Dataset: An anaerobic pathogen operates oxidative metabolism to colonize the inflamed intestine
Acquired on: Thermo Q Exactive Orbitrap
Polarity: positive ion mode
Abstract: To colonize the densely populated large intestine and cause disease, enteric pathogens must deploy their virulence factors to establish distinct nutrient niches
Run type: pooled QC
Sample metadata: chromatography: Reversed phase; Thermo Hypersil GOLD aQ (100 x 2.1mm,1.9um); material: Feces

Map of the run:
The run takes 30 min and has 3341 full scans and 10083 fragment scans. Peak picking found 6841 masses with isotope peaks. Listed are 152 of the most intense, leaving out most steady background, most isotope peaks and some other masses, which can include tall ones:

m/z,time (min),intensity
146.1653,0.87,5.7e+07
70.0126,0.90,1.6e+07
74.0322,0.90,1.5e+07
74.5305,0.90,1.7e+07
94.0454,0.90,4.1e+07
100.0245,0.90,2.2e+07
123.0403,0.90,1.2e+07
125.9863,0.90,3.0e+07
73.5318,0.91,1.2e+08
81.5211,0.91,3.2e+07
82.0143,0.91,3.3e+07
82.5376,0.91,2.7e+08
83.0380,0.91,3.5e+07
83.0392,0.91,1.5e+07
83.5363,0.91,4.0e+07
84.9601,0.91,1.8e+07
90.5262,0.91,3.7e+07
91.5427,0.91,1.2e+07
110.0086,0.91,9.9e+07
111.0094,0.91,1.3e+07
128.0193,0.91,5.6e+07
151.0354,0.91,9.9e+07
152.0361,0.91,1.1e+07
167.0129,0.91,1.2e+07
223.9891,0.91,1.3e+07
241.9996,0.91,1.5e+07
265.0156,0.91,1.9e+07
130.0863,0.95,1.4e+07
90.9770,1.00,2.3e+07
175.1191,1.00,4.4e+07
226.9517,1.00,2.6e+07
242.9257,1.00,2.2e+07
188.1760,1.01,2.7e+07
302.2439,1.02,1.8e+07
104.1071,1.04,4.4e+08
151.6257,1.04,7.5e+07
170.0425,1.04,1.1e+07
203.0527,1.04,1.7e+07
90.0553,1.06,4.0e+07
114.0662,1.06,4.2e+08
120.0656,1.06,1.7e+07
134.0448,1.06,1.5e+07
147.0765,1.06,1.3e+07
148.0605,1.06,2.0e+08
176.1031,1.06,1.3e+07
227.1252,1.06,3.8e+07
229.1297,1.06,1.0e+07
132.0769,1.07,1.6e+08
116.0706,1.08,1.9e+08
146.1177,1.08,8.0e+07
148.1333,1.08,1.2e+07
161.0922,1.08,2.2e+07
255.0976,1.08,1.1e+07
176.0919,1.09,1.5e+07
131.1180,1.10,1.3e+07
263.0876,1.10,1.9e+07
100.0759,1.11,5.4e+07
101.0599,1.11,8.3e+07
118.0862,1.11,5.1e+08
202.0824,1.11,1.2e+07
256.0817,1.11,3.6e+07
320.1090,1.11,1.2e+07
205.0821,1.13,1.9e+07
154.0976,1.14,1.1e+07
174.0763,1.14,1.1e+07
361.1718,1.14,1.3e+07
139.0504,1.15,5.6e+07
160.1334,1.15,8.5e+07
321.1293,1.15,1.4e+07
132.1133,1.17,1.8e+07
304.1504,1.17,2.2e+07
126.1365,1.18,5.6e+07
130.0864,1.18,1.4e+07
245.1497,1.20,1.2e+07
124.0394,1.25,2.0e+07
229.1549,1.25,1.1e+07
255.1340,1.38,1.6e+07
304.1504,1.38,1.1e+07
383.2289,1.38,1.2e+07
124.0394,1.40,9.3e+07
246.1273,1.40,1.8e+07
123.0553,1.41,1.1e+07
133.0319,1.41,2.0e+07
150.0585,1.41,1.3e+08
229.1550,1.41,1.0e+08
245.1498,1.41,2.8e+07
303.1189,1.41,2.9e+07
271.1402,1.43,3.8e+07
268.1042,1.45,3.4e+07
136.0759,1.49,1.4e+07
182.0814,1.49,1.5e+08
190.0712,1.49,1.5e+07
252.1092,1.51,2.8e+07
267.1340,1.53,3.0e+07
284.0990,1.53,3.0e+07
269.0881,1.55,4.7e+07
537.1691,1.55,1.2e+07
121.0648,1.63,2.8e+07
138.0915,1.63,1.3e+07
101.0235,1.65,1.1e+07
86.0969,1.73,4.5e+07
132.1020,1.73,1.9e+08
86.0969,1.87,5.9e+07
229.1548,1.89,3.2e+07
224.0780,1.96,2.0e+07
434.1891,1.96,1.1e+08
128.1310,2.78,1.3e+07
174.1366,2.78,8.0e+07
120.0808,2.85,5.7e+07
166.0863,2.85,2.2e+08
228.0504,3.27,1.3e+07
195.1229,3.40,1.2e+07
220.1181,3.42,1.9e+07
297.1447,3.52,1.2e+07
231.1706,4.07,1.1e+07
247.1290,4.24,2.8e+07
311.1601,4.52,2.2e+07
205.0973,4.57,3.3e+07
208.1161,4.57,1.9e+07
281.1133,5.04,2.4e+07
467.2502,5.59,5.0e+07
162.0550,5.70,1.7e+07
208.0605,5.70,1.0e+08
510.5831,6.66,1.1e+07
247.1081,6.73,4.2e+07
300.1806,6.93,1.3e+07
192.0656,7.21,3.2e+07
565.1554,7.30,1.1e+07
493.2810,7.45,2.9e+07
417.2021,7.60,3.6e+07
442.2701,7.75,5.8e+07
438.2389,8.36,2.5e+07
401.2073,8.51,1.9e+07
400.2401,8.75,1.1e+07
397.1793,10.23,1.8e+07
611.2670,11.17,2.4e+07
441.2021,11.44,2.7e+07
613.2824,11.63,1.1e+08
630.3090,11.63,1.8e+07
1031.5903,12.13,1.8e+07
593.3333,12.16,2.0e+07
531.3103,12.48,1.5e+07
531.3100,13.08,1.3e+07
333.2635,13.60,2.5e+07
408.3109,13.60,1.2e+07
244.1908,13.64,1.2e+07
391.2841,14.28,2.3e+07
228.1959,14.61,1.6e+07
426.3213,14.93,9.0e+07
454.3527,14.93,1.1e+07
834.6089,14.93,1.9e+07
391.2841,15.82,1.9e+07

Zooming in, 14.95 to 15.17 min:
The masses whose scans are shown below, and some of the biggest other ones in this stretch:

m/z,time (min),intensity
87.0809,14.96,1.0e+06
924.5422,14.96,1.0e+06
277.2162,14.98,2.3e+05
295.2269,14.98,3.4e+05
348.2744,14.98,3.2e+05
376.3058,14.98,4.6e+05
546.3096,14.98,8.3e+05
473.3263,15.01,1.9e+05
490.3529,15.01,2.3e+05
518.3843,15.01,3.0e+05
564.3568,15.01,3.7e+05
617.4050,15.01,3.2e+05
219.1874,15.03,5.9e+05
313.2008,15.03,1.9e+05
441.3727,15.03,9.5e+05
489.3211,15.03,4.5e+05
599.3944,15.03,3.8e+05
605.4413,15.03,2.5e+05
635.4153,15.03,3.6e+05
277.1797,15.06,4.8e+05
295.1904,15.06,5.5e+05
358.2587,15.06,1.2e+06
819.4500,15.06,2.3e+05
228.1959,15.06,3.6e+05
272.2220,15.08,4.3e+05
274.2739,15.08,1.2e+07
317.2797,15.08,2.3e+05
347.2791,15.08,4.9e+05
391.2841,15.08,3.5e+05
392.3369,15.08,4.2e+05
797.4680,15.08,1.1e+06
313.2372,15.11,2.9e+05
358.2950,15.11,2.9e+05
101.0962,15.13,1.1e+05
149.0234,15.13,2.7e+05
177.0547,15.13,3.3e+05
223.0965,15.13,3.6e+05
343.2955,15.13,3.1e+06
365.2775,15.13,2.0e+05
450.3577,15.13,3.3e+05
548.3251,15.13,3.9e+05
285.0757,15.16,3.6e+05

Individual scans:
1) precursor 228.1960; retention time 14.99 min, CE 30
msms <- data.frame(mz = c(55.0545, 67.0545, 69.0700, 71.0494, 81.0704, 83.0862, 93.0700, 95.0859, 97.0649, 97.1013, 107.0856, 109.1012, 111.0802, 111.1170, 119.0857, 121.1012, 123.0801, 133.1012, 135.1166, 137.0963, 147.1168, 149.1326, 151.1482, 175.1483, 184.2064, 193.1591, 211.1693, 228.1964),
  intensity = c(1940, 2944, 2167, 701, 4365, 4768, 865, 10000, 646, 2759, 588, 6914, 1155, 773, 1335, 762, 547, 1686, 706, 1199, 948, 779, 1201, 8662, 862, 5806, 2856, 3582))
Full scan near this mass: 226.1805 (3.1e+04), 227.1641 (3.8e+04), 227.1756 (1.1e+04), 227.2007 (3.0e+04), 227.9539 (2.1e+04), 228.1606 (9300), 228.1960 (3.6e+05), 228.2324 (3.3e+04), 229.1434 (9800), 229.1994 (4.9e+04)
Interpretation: Ion formula C13H26NO2+; adduct and structure open. Confidence 1.00. Likely class: Fatty Acyls.
Peaks: 228.1964 C13H26NO2+ precursor; 211.1693 C13H23O2+ (NH3 lost); 193.1591 C13H21O+ (H2O + NH3 lost); 184.2064 C12H26N+ (CO2 lost); 175.1483 C13H19+ (2 H2O + NH3 lost); 151.1482 C11H19+ (C2H7NO2 lost); 149.1326 C11H17+; 147.1168 C11H15+; 135.1166 C10H15+; 133.1012 C10H13+; 123.0801 C8H11O+; 121.1012 C9H13+; 119.0857 C9H11+; 111.1170 C8H15+; 111.0802 C7H11O+; 109.1012 C8H13+; 107.0856 C8H11+; 97.1013 C7H13+; 97.0649 C6H9O+; 95.0859 C7H11+; 93.0700 C7H9+; 83.0862 C6H11+; 81.0704 C6H9+; 71.0494 C4H7O+; 69.0700 C5H9+; 67.0545 C5H7+; 55.0545 C4H7+

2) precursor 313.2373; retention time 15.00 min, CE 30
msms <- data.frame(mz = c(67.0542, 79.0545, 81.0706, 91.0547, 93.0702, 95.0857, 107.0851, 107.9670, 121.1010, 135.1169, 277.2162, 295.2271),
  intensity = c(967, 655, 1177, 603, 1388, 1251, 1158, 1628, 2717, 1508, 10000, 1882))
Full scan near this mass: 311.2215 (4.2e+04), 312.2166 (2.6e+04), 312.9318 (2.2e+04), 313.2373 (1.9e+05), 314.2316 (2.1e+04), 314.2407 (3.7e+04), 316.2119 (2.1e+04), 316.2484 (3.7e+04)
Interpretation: Ion formula C18H33O4+; adduct and structure open. Confidence 1.00. Likely class: Fatty Acyls.
Peaks: 295.2271 C18H31O3+ (H2O lost); 277.2162 C18H29O2+ (2 H2O lost); 135.1169 C10H15+; 121.1010 C9H13+; 107.0851 C8H11+; 95.0857 C7H11+; 93.0702 C7H9+; 91.0547 C7H7+; 81.0706 C6H9+; 79.0545 C6H7+; 67.0542 C5H7+

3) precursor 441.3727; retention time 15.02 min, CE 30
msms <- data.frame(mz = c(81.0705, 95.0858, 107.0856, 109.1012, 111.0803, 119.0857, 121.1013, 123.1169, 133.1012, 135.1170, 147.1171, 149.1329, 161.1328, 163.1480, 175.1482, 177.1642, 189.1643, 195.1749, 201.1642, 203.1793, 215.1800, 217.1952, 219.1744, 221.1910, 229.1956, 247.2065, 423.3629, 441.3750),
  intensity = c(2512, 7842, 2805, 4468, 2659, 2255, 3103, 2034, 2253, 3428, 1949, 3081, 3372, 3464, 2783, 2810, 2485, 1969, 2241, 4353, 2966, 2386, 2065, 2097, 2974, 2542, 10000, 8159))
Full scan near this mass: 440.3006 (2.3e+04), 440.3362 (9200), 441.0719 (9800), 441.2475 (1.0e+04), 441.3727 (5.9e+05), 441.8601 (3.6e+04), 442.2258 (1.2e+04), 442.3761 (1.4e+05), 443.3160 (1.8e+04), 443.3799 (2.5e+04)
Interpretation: Ion formula C30H49O2+; adduct and structure open. Confidence 1.00. Likely class: Prenol lipids. May be an in-source fragment.
Peaks: 441.3750 C30H49O2+ precursor; 423.3629 C30H47O+ (H2O lost); 247.2065 C17H27O+; 229.1956 C17H25+; 221.1910 C15H25O+; 219.1744 C15H23O+; 217.1952 C16H25+; 215.1800 C16H23+; 203.1793 C15H23+; 201.1642 C15H21+; 195.1749 C13H23O+; 189.1643 C14H21+; 177.1642 C13H21+; 175.1482 C13H19+; 163.1480 C12H19+; 161.1328 C12H17+; 149.1329 C11H17+; 147.1171 C11H15+; 135.1170 C10H15+; 133.1012 C10H13+; 123.1169 C9H15+; 121.1013 C9H13+; 119.0857 C9H11+; 111.0803 C7H11O+; 109.1012 C8H13+; 107.0856 C8H11+; 95.0858 C7H11+; 81.0705 C6H9+

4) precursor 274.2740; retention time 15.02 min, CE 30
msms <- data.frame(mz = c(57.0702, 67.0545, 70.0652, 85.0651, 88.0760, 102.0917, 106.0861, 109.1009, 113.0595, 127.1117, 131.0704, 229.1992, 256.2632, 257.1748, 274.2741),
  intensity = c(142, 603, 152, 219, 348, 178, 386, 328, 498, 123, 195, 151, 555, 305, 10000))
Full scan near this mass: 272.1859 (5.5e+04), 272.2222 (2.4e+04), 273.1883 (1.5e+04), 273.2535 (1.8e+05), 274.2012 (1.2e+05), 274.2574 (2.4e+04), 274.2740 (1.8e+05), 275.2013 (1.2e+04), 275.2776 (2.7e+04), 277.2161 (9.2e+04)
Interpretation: Ion formula C16H36NO2+; adduct and structure open. Confidence 1.00.
Peaks: 274.2741 C16H36NO2+ precursor; 256.2632 C16H34NO+ (H2O lost); 127.1117 C8H15O+; 109.1009 C8H13+; 85.0651 C5H9O+; 67.0545 C5H7+; 57.0702 C4H9+

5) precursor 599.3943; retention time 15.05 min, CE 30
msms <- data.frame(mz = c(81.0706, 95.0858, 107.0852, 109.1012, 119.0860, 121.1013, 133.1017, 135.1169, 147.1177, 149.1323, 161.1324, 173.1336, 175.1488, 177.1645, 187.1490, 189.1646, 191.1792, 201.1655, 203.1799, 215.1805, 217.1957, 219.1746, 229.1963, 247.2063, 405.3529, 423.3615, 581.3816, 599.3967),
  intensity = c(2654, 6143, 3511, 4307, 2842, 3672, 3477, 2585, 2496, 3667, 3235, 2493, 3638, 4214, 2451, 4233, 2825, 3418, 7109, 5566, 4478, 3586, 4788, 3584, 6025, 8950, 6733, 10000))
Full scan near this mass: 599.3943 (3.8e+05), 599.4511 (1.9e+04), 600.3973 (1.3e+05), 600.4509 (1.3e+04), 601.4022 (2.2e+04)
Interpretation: [M+H-2H2O]+ of C36H58O9; a weak lead is soyasapogenol B 3-O-beta-glucuronide, CC1(C)CC(O)C2(C)CCC3(C)C(=CCC4C5(C)CCC(OC6OC(C(=O)O)C(O)C(O)C6O)C(C)(CO)C5CCC43C)C2C1 or something close to it. Confidence 0.50.
Ranked candidates for C36H58O9 [M+H-2H2O]+: 0.24 soyasapogenol B 3-O-beta-glucuronide, CC1(C)CC(O)C2(C)CCC3(C)C(=CCC4C5(C)CCC(OC6OC(C(=O)O)C(O)C(O)C6O)C(C)(CO)C5CCC43C)C2C1; 0.76 not listed
Peaks: 599.3967 C36H55O7+ precursor; 423.3615 C30H47O+; 405.3529 C30H45+; 247.2063 C17H27O+; 229.1963 C17H25+; 219.1746 C15H23O+; 217.1957 C16H25+; 215.1805 C16H23+; 203.1799 C15H23+; 191.1792 C14H23+; 189.1646 C14H21+; 187.1490 C14H19+; 177.1645 C13H21+; 175.1488 C13H19+; 173.1336 C13H17+; 161.1324 C12H17+; 149.1323 C11H17+; 147.1177 C11H15+; 135.1169 C10H15+; 133.1017 C10H13+; 121.1013 C9H13+; 119.0860 C9H11+; 109.1012 C8H13+; 107.0852 C8H11+; 95.0858 C7H11+; 81.0706 C6H9+

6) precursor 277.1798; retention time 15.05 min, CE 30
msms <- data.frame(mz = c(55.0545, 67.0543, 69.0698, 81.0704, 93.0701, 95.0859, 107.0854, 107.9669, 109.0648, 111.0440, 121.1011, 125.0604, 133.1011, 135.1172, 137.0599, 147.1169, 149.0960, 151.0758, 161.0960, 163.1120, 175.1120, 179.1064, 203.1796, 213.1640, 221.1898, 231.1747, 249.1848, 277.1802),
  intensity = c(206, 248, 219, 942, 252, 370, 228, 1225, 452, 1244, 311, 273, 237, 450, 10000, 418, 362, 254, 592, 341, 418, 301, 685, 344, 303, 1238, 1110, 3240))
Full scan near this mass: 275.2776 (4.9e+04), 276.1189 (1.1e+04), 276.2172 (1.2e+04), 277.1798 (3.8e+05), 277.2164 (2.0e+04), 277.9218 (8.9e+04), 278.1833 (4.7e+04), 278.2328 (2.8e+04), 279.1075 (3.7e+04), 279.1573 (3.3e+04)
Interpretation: Ion formula C17H25O3+; adduct and structure open. Confidence 1.00.
Peaks: 277.1802 C17H25O3+ precursor; 249.1848 C16H25O2+ (CO lost); 231.1747 C16H23O+ (CH2O2 lost); 203.1796 C15H23+ (C2H2O3 lost); 175.1120 C12H15O+; 161.0960 C11H13O+; 147.1169 C11H15+; 137.0599 C8H9O2+; 135.1172 C10H15+; 111.0440 C6H7O2+; 109.0648 C7H9O+; 81.0704 C6H9+

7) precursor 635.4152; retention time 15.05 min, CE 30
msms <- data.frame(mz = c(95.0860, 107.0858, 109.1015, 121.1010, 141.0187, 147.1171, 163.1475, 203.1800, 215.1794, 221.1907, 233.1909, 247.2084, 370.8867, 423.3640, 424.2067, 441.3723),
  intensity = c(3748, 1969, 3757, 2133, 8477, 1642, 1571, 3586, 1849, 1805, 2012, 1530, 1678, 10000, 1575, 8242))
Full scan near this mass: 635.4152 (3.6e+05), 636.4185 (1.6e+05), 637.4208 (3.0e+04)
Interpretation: Ion formula C36H59O9+; adduct and structure open. Confidence 0.96.
Ranked candidates for C36H58O9 [M+H]+: 0.19 soyasapogenol B 3-O-beta-glucuronide, CC1(C)CC(O)C2(C)CCC3(C)C(=CCC4C5(C)CCC(OC6OC(C(=O)O)C(O)C(O)C6O)C(C)(CO)C5CCC43C)C2C1; 0.81 not listed
Peaks: 441.3723 C30H49O2+; 423.3640 C30H47O+; 233.1909 C16H25O+; 221.1907 C15H25O+; 215.1794 C16H23+; 203.1800 C15H23+; 163.1475 C12H19+; 147.1171 C11H15+; 141.0187 C6H5O4+; 121.1010 C9H13+; 109.1015 C8H13+; 107.0858 C8H11+; 95.0860 C7H11+

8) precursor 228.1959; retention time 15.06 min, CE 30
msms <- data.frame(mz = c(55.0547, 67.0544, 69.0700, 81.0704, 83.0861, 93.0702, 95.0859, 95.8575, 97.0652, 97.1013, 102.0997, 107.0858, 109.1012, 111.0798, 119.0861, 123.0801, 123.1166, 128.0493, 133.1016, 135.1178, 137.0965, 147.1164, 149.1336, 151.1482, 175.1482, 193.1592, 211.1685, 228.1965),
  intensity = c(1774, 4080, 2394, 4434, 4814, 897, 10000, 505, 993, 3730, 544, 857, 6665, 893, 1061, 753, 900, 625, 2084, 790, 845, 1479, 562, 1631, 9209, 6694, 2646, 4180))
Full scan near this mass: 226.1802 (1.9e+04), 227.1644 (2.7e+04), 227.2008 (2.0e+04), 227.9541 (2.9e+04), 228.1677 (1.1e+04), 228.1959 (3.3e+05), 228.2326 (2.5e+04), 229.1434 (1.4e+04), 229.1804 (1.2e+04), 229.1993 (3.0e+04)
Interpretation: Ion formula C13H26NO2+; adduct and structure open. Confidence 1.00. Likely class: Fatty Acyls.
Peaks: 228.1965 C13H26NO2+ precursor; 211.1685 C13H23O2+ (NH3 lost); 193.1592 C13H21O+ (H2O + NH3 lost); 175.1482 C13H19+ (2 H2O + NH3 lost); 151.1482 C11H19+ (C2H7NO2 lost); 149.1336 C11H17+; 147.1164 C11H15+; 135.1178 C10H15+; 133.1016 C10H13+; 123.1166 C9H15+; 123.0801 C8H11O+; 119.0861 C9H11+; 111.0798 C7H11O+; 109.1012 C8H13+; 107.0858 C8H11+; 97.1013 C7H13+; 97.0652 C6H9O+; 95.0859 C7H11+; 93.0702 C7H9+; 83.0861 C6H11+; 81.0704 C6H9+; 69.0700 C5H9+; 67.0544 C5H7+; 55.0547 C4H7+

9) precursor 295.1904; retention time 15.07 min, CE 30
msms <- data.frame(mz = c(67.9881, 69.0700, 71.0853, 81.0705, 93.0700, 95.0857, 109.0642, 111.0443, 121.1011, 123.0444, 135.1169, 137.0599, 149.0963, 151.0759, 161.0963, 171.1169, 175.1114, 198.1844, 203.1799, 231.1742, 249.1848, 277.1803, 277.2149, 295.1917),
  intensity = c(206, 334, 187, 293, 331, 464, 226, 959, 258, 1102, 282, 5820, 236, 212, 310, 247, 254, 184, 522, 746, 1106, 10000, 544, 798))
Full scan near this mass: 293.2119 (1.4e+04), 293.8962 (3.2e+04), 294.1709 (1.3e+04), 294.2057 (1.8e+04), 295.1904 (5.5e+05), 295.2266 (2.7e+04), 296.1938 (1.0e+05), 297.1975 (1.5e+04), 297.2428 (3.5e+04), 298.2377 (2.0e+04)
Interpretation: Ion formula C17H27O4+; adduct and structure open. Confidence 0.99.
Peaks: 295.1917 C17H27O4+ precursor; 277.1803 C17H25O3+ (H2O lost); 249.1848 C16H25O2+ (CH2O2 lost); 231.1742 C16H23O+ (CH2O2 + H2O lost); 203.1799 C15H23+ (C2H4O4 lost); 137.0599 C8H9O2+; 123.0444 C7H7O2+; 111.0443 C6H7O2+; 95.0857 C7H11+

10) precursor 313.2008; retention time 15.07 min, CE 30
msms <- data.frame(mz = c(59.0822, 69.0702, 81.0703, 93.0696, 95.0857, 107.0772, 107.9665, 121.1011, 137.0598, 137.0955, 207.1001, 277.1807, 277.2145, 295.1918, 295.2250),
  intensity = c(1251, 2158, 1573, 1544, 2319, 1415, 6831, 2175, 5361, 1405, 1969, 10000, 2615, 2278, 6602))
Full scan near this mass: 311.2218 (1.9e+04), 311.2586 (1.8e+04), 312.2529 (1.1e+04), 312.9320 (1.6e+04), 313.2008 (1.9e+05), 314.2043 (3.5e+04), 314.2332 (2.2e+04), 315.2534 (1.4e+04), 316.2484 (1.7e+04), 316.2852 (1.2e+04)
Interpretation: Ion formula probably C17H29O5+. Confidence 0.79.
Peaks: 277.1807 C17H25O3+ (2 H2O lost); 137.0955 C9H13O+; 137.0598 C8H9O2+; 121.1011 C9H13+; 95.0857 C7H11+; 93.0696 C7H9+; 81.0703 C6H9+; 69.0702 C5H9+

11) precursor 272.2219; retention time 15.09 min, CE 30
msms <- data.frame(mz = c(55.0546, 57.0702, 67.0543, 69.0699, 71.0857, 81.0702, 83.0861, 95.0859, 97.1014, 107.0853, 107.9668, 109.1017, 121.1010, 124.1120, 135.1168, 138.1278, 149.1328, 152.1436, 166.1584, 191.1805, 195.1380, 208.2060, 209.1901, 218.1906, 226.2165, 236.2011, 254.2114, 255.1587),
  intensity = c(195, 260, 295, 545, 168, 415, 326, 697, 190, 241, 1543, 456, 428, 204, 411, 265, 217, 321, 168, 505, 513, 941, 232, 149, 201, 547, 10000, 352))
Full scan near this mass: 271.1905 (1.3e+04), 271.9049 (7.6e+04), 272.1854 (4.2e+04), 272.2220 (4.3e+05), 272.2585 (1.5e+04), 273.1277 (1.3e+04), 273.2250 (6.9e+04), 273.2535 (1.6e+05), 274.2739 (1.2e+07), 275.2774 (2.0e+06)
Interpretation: Likely formula C15H29NO3 ([M+H]+, ion C15H30NO3+). Confidence 0.95.
Ranked candidates for C15H29NO3 [M+H]+: 0.16 15-amino-15-oxopentadecanoic acid, NC(=O)CCCCCCCCCCCCCC(=O)O (in silico); 0.84 not listed
Peaks: 254.2114 C15H28NO2+ (H2O lost); 236.2011 C15H26NO+ (2 H2O lost); 208.2060 C14H26N+ (CH2O2 + H2O lost); 195.1380 C12H19O2+; 191.1805 C14H23+; 135.1168 C10H15+; 121.1010 C9H13+; 109.1017 C8H13+; 95.0859 C7H11+; 81.0702 C6H9+; 69.0699 C5H9+

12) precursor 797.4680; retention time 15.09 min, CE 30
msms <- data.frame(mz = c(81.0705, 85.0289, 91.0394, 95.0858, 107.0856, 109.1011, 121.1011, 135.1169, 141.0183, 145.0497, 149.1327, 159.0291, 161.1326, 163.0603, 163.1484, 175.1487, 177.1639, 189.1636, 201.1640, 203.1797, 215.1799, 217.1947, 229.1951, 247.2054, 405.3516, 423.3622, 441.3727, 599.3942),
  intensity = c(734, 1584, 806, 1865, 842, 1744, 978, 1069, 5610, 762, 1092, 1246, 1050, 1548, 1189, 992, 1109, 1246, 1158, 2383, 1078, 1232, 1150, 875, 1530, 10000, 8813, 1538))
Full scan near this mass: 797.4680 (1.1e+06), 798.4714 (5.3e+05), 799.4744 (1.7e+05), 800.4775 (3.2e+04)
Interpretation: [M+H]+ of C42H68O14; a weak lead is Soyasaponin III, CC1(C)CC(O)C2(C)CCC3(C)C(=CCC4C5(C)CCC(OC6OC(C(=O)O)C(O)C(O)C6OC6OC(CO)C(O)C(O)C6O)C(C)(CO)C5CCC43C)C2C1 or something close to it. Confidence 0.65. Likely class: Prenol lipids.
Peaks: 599.3942 C36H55O7+; 441.3727 C30H49O2+; 423.3622 C30H47O+; 405.3516 C30H45+; 247.2054 C17H27O+; 229.1951 C17H25+; 217.1947 C16H25+; 215.1799 C16H23+; 203.1797 C15H23+; 201.1640 C15H21+; 189.1636 C14H21+; 177.1639 C13H21+; 175.1487 C13H19+; 163.1484 C12H19+; 163.0603 C6H11O5+; 161.1326 C12H17+; 159.0291 C6H7O5+; 149.1327 C11H17+; 145.0497 C6H9O4+; 141.0183 C6H5O4+; 135.1169 C10H15+; 121.1011 C9H13+; 109.1011 C8H13+; 107.0856 C8H11+; 95.0858 C7H11+; 91.0394 C3H7O3+; 85.0289 C4H5O2+; 81.0705 C6H9+

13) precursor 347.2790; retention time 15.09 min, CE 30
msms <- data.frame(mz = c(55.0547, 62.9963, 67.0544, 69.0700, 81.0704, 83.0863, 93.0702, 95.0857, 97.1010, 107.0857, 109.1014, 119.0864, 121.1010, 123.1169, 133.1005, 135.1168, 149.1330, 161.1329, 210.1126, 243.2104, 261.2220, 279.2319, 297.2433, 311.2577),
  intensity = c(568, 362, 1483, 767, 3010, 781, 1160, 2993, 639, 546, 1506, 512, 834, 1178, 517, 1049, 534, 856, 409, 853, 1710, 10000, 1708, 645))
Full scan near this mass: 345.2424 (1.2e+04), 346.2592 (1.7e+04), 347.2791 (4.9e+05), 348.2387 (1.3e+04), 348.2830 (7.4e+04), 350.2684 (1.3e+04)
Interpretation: Likely formula C19H38O5 ([M+H]+, ion C19H39O5+). Confidence 0.99. Likely class: Fatty Acyls.
Ranked candidates for C19H38O5 [M+H]+: 0.05 9,18-dihydroxy-10-methoxyoctadecanoic acid, COC(CCCCCCCCO)C(O)CCCCCCCC(=O)O; 0.05 10,18-dihydroxy-9-methoxyoctadecanoic acid, COC(CCCCCCCC(=O)O)C(O)CCCCCCCCO; 0.03 methyl 9,10,18-trihydroxyoctadecanoate, COC(=O)CCCCCCCC(O)C(O)CCCCCCCCO; 0.87 not listed
Peaks: 311.2577 C19H35O3+ (2 H2O lost); 297.2433 C18H33O3+; 279.2319 C18H31O2+; 261.2220 C18H29O+; 243.2104 C18H27+; 161.1329 C12H17+; 149.1330 C11H17+; 135.1168 C10H15+; 133.1005 C10H13+; 123.1169 C9H15+; 121.1010 C9H13+; 119.0864 C9H11+; 109.1014 C8H13+; 107.0857 C8H11+; 97.1010 C7H13+; 95.0857 C7H11+; 93.0702 C7H9+; 83.0863 C6H11+; 81.0704 C6H9+; 69.0700 C5H9+; 67.0544 C5H7+; 55.0547 C4H7+

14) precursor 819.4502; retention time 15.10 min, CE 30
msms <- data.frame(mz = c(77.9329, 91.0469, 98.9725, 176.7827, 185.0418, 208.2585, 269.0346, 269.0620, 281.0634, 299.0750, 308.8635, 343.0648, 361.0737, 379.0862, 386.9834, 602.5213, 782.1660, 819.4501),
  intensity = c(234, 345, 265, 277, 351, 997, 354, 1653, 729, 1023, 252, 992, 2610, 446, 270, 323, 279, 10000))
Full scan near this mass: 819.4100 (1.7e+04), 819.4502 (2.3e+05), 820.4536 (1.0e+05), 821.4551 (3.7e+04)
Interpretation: Comes out with scan 12, and the two masses fit one molecule, C42H68O14, as [M+H]+ there and [M+Na]+ here. [M+Na]+ of C42H68O14; a weak lead is Soyasaponin III, CC1(C)CC(O)C2(C)CCC3(C)C(=CCC4C5(C)CCC(OC6OC(C(=O)O)C(O)C(O)C6OC6OC(CO)C(O)C(O)C6O)C(C)(CO)C5CCC43C)C2C1 or something close to it. Another ion of the same compound would help confirm this. Confidence 0.63.
Peaks: 819.4501 C42H68NaO14+ precursor; 379.0862 C12H20NaO12+; 361.0737 C12H18NaO11+; 343.0648 C12H16NaO10+; 299.0750 C11H16NaO8+; 281.0634 C11H14NaO7+; 185.0418 C6H10NaO5+

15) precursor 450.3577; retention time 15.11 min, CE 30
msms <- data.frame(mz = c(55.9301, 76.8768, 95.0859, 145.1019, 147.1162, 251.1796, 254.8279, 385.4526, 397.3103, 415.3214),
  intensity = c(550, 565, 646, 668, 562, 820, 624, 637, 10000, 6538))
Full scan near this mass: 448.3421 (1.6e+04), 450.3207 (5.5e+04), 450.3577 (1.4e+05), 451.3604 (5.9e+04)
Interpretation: Likely formula C27H44O4 ([M+NH4]+, ion C27H48NO4+). Confidence 0.94. Likely class: Steroids and steroid derivatives.
Ranked candidates for C27H44O4 [M+NH4]+: 0.24 3beta,7alpha-Dihydroxy-5-cholestenoate, CC(CCCC(C)C1CCC2C3C(O)C=C4CC(O)CCC4(C)C3CCC12C)C(=O)O; 0.05 CC12CCC3C(C(CCCCCCCC(=O)O)CC4CC(=O)CCC43C)C1CCC2O; 0.71 not listed
Peaks: 415.3214 C27H43O3+ (H2O + NH3 lost); 397.3103 C27H41O2+ (2 H2O + NH3 lost); 147.1162 C11H15+; 145.1019 C11H13+; 95.0859 C7H11+

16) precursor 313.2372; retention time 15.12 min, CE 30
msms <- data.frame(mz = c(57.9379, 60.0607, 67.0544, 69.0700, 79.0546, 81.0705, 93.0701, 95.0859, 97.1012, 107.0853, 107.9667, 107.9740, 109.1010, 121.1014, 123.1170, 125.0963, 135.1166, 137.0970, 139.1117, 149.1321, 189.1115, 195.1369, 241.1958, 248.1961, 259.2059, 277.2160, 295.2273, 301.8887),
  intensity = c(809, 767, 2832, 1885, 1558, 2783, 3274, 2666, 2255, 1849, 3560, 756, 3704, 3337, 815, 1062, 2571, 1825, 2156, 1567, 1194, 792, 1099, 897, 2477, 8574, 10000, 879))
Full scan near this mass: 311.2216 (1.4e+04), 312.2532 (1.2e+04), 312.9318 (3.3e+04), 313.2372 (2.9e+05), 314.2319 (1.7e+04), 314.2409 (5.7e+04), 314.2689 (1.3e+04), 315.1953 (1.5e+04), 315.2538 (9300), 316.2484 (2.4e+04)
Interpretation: Ion formula C18H33O4+; adduct and structure open. Confidence 1.00.
Peaks: 295.2273 C18H31O3+ (H2O lost); 277.2160 C18H29O2+ (2 H2O lost); 259.2059 C18H27O+ (3 H2O lost); 241.1958 C18H25+; 189.1115 C9H17O4+; 149.1321 C11H17+; 139.1117 C9H15O+; 137.0970 C9H13O+; 135.1166 C10H15+; 125.0963 C8H13O+; 123.1170 C9H15+; 121.1014 C9H13+; 109.1010 C8H13+; 107.0853 C8H11+; 97.1012 C7H13+; 95.0859 C7H11+; 93.0701 C7H9+; 81.0705 C6H9+; 79.0546 C6H7+; 69.0700 C5H9+; 67.0544 C5H7+

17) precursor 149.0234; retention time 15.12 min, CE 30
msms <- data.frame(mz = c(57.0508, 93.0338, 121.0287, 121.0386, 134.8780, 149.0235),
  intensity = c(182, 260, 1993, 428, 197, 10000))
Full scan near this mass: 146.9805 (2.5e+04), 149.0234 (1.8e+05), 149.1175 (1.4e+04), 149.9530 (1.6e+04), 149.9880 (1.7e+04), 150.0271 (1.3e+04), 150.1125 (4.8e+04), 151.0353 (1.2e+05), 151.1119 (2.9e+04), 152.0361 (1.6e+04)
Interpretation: Ion formula C8H5O3+; adduct and structure open. May be an in-source fragment. Confidence 1.00.
Peaks: 149.0235 C8H5O3+ precursor; 121.0287 C7H5O2+ (CO lost); 93.0338 C6H5O+ (C2O2 lost)

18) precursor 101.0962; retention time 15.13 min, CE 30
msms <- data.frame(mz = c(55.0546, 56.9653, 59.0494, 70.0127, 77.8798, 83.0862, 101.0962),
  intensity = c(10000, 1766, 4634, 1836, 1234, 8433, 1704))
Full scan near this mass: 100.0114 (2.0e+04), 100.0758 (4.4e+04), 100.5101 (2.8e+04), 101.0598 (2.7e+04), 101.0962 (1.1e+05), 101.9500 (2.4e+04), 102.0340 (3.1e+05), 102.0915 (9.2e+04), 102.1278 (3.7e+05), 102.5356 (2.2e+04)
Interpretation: Likely formula C6H12O ([M+H]+, ion C6H13O+). Confidence 0.87.
Ranked candidates for C6H12O [M+H]+: 0.12 Ethyl isopropyl ketone, CCC(=O)C(C)C; 0.03 Methyl isobutyl ketone, CC(=O)CC(C)C; 0.85 not listed
Peaks: 101.0962 C6H13O+ precursor; 83.0862 C6H11+ (H2O lost); 59.0494 C3H7O+ (C3H6 lost); 55.0546 C4H7+ (C2H6O lost)

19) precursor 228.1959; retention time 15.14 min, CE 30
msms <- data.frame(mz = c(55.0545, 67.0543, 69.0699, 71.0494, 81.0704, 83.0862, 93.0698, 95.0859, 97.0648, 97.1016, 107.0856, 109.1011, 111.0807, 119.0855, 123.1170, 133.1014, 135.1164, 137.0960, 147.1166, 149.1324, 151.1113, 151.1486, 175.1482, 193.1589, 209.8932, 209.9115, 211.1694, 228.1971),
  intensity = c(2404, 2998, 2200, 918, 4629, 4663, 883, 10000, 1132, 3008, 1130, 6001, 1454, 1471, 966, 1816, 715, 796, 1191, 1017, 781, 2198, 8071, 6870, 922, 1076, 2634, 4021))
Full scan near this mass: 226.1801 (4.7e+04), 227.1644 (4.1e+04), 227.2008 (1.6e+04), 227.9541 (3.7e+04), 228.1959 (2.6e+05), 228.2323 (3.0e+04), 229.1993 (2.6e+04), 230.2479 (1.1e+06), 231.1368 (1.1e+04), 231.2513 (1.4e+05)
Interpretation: Ion formula C13H26NO2+; adduct and structure open. Confidence 1.00.
Peaks: 228.1971 C13H26NO2+ precursor; 211.1694 C13H23O2+ (NH3 lost); 193.1589 C13H21O+ (H2O + NH3 lost); 175.1482 C13H19+ (2 H2O + NH3 lost); 151.1486 C11H19+ (C2H7NO2 lost); 151.1113 C10H15O+; 149.1324 C11H17+; 147.1166 C11H15+; 135.1164 C10H15+; 133.1014 C10H13+; 123.1170 C9H15+; 119.0855 C9H11+; 111.0807 C7H11O+; 109.1011 C8H13+; 107.0856 C8H11+; 97.1016 C7H13+; 97.0648 C6H9O+; 95.0859 C7H11+; 93.0698 C7H9+; 83.0862 C6H11+; 81.0704 C6H9+; 71.0494 C4H7O+; 69.0699 C5H9+; 67.0543 C5H7+; 55.0545 C4H7+

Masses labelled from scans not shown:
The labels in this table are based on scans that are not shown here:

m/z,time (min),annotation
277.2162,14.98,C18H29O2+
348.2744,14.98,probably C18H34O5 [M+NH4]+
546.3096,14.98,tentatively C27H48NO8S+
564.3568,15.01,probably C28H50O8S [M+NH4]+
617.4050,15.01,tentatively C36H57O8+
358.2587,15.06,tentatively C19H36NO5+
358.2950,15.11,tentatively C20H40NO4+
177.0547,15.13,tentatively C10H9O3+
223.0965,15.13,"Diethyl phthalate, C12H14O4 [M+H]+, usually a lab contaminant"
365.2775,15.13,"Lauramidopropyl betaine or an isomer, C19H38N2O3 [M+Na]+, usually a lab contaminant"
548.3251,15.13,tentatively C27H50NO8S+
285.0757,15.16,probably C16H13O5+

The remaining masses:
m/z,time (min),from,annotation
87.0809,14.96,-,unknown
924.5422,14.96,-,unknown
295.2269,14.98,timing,probably [M+H-2H2O]+ of the molecule that gives 348.2744 (C18H34O5)
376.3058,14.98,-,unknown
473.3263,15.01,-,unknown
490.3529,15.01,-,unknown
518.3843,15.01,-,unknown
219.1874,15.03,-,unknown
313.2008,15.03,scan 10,"tentatively C17H29O5+, which with 295.1904 and 277.1797 fits [M+H]+ of C17H28O5"
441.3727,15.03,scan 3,C30H49O2+
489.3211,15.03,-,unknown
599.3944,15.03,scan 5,"tentatively soyasapogenol B 3-O-beta-glucuronide or an isomer, C36H58O9 [M+H-2H2O]+"
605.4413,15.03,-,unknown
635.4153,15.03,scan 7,C36H59O9+
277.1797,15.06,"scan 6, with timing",probably [M+H-2H2O]+ of the molecule that gives 313.2008 (tentatively C17H28O5)
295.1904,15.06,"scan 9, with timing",probably [M+H-H2O]+ of the molecule that gives 313.2008 (tentatively C17H28O5)
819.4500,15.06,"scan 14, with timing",probably [M+Na]+ of the molecule that gives 797.4680 (tentatively Soyasaponin III or an isomer)
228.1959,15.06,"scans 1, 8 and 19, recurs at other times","C13H26NO2+ (perhaps background, or a peak's tail)"
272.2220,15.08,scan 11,probably C15H29NO3 [M+H]+
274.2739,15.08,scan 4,C16H36NO2+
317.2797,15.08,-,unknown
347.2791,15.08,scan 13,probably C19H38O5 [M+H]+
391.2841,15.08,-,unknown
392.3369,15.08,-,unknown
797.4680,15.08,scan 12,"tentatively Soyasaponin III or an isomer, C42H68O14 [M+H]+"
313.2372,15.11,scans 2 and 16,C18H33O4+
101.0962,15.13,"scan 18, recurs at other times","probably C6H12O [M+H]+ (perhaps background, or a peak's tail)"
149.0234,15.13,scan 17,C8H5O3+
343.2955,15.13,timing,"probably [M+H]+ of the molecule that gives 365.2775 (Lauramidopropyl betaine or an isomer), usually a lab contaminant"
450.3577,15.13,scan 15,probably C27H44O4 [M+NH4]+

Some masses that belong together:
- At 14.98 min, 2 masses probably come from one molecule, C18H34O5: 348.2744 [M+NH4]+ and 295.2269 [M+H-2H2O]+.
- At 15.03 min, 3 masses probably come from one molecule, C17H28O5: 313.2008 [M+H]+, 295.1904 [M+H-H2O]+ and 277.1797 [M+H-2H2O]+.
- At 15.08 min, 2 masses probably come from one molecule, tentatively Soyasaponin III or an isomer (C42H68O14): 797.4680 [M+H]+ and 819.4500 [M+Na]+.
- At 15.13 min, 2 masses probably come from one molecule, Lauramidopropyl betaine or an isomer (C19H38N2O3), usually a lab contaminant: 365.2775 [M+Na]+ and 343.2955 [M+H]+.